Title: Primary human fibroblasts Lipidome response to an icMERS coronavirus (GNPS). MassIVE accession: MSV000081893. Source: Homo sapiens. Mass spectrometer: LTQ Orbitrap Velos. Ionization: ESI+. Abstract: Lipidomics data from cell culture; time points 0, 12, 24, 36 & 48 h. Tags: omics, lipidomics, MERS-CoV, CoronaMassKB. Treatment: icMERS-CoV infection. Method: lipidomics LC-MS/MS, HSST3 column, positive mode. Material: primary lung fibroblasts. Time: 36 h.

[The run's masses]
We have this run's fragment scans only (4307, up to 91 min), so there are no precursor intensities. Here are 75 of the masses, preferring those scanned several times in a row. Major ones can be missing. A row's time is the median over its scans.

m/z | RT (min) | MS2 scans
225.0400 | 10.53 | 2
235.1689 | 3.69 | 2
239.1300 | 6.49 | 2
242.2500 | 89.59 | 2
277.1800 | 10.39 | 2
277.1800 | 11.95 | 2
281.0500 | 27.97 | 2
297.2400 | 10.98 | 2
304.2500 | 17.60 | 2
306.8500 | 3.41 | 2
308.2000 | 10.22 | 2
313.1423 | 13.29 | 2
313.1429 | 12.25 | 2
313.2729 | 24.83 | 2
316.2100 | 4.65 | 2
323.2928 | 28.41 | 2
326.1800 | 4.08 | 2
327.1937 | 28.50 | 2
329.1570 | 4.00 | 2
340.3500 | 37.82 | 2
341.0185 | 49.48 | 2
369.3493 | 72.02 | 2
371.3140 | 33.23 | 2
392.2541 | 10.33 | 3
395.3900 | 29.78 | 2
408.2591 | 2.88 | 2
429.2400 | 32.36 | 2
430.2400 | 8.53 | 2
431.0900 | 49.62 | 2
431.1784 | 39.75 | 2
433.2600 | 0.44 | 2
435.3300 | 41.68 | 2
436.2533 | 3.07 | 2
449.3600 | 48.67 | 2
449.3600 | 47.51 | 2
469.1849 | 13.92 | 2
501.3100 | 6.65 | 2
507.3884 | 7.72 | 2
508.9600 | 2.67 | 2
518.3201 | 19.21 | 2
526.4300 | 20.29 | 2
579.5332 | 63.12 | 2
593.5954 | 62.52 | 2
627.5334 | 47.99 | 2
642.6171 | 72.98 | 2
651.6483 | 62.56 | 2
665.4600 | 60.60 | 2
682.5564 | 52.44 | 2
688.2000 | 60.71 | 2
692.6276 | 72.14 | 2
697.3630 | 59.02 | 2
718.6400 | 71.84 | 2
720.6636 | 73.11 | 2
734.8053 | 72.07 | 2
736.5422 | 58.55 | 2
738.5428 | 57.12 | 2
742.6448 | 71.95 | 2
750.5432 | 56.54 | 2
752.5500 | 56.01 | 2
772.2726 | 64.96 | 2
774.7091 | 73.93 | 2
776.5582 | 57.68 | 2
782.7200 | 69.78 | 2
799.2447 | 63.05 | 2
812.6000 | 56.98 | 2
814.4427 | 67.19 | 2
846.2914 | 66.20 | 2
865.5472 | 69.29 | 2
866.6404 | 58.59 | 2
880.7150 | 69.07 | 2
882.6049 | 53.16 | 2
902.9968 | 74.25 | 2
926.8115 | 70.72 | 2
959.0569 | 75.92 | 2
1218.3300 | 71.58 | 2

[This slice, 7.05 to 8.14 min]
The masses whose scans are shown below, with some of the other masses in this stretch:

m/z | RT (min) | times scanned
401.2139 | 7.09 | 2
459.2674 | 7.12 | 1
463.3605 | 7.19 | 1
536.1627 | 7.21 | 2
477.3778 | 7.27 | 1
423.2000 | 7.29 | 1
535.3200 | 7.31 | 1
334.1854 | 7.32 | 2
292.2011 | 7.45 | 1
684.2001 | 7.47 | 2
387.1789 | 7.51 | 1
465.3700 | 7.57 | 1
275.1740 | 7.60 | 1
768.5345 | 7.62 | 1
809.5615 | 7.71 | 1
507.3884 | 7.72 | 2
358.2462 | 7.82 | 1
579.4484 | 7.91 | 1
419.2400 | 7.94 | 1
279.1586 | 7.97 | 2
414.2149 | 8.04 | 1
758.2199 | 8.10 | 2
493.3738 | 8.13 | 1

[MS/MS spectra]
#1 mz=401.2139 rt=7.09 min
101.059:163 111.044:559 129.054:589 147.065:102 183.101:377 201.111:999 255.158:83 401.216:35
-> The ion is C20H33O8+. Estimated probability 1.00. Likely class: Carboxylic acids and derivatives.

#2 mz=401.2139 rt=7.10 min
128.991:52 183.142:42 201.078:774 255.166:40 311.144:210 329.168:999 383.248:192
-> The ion is C20H33O8+. A better scan would help confirm this. Much of the strong signal is not assigned to this ion.

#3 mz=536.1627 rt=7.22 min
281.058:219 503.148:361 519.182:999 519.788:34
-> Likely siloxane background ion. A better scan would help confirm this. Estimated probability 0.93.

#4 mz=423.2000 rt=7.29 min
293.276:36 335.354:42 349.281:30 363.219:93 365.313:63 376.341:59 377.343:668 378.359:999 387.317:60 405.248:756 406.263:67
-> Ion formula probably C20H32NaO8+. Another ion of the same compound would help confirm this. Much of the strong signal is not assigned to this ion.

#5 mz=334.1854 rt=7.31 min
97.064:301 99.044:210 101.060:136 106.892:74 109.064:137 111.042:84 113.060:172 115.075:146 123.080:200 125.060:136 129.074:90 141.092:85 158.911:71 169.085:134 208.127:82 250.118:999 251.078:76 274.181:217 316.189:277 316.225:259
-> Ranked ion formulas (unconfirmed): C15H28NO7+ 0.32. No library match.

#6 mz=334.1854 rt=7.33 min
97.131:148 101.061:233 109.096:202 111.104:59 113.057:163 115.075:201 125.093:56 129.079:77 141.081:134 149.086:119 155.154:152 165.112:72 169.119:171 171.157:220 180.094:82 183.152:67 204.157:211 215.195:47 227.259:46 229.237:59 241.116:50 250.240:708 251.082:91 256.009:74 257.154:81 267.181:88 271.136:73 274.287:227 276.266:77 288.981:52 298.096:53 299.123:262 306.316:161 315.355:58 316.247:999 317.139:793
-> Low-mass fragments fit 155.154 C9H19N2+, 101.061 C5H9O2+. Formula: undetermined. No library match.

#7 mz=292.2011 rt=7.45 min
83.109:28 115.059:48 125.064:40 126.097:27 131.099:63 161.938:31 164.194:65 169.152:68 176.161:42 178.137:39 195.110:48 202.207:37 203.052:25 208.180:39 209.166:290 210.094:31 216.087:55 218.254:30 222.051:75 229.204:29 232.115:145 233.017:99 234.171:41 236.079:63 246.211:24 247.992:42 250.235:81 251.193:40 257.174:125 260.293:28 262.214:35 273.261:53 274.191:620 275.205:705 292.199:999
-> Precursor loses H2O to 274.191. Ion formula probably C16H26N3O2+. A better scan would help confirm this.

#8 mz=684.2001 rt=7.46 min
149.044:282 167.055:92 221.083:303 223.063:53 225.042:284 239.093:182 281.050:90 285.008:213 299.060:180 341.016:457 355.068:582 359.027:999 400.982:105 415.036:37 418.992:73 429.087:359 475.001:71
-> Likely siloxane background ion. Estimated probability 0.95.

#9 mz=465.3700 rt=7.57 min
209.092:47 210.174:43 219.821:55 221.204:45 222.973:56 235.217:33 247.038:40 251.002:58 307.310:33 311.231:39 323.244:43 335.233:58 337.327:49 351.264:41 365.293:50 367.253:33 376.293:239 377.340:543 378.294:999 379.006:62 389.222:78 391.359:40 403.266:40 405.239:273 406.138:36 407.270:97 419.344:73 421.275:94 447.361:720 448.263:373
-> Precursor loses H2O to 447.361. Ranked ion formulas (unconfirmed): C32H49O2+ 0.72. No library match.

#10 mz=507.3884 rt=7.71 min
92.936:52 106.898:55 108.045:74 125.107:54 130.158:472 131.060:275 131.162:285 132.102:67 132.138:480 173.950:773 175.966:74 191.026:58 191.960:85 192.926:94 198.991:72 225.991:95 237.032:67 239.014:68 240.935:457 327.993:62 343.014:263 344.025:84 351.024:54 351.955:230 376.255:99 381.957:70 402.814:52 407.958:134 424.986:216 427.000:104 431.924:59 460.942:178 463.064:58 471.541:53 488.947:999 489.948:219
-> Low-mass fragments fit 132.138 C7H18NO+, 130.158 C8H20N+, 125.107 C7H13N2+. Formula: undetermined. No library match.

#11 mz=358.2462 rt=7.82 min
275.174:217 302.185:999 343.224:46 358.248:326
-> C21H32N3O2+; most likely C21H31N3O2 as [M+H]+. No structure assigned. Estimated probability 0.97.

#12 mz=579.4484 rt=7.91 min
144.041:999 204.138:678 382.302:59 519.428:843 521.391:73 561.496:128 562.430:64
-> Precursor loses C2H4O2 to 519.428. Ranked ion formulas (unconfirmed): C30H64N2O6P+ 0.12. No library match.

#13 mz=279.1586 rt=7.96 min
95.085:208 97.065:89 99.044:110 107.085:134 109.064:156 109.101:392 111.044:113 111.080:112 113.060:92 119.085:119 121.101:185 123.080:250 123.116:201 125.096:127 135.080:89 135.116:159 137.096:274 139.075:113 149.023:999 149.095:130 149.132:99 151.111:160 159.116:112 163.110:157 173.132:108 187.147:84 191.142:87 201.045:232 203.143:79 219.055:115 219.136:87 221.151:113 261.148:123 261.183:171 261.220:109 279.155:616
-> Precursor loses H2O to 261.148. C16H23O4+; most likely C16H22O4 as [M+H]+. No structure assigned. Estimated probability 0.86.
Candidates for C16H22O4 [M+H]+, with the chance of each: Dibutyl phthalate, CCCCOC(=O)c1ccccc1C(=O)OCCCC (0.20); Octyl hydrogen phthalate, CCCCCCCCOC(=O)c1ccccc1C(=O)O (0.05); Diisobutyl phthalate, CC(C)COC(=O)c1ccccc1C(=O)OCC(C)C (0.04); other (0.71)

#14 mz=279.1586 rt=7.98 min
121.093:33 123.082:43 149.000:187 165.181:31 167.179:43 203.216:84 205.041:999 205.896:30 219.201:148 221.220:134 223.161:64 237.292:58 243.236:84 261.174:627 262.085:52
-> The ion is C16H23O4+. A better scan would help confirm this. Much of the strong signal is not assigned to this ion.

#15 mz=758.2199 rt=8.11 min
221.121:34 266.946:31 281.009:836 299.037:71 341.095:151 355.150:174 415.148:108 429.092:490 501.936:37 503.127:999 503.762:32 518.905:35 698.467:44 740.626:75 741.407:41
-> Likely siloxane background ion. A better scan would help confirm this. Estimated probability 0.93.

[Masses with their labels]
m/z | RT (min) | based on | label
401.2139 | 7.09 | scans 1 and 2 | C20H33O8+
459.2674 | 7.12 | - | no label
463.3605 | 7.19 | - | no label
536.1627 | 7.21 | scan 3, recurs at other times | probably a siloxane background ion (perhaps background, or a peak's tail)
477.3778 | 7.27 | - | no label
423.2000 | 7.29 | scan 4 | tentatively C20H32NaO8+ (the spectrum may be mixed)
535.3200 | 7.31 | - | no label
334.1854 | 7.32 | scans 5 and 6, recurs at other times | no label (perhaps background, or a peak's tail)
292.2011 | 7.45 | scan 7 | tentatively C16H26N3O2+
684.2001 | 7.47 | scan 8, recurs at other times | probably a siloxane background ion (perhaps background, or a peak's tail)
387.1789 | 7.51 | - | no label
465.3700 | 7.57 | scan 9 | no label
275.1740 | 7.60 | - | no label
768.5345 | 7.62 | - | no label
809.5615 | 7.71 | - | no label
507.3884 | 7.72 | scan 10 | no label
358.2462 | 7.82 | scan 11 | probably C21H31N3O2 [M+H]+
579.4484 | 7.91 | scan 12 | no label
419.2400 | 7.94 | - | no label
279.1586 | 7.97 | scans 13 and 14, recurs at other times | probably C16H22O4 [M+H]+ (perhaps background, or a peak's tail)
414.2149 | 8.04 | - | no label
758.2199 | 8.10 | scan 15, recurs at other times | probably a siloxane background ion (perhaps background, or a peak's tail)
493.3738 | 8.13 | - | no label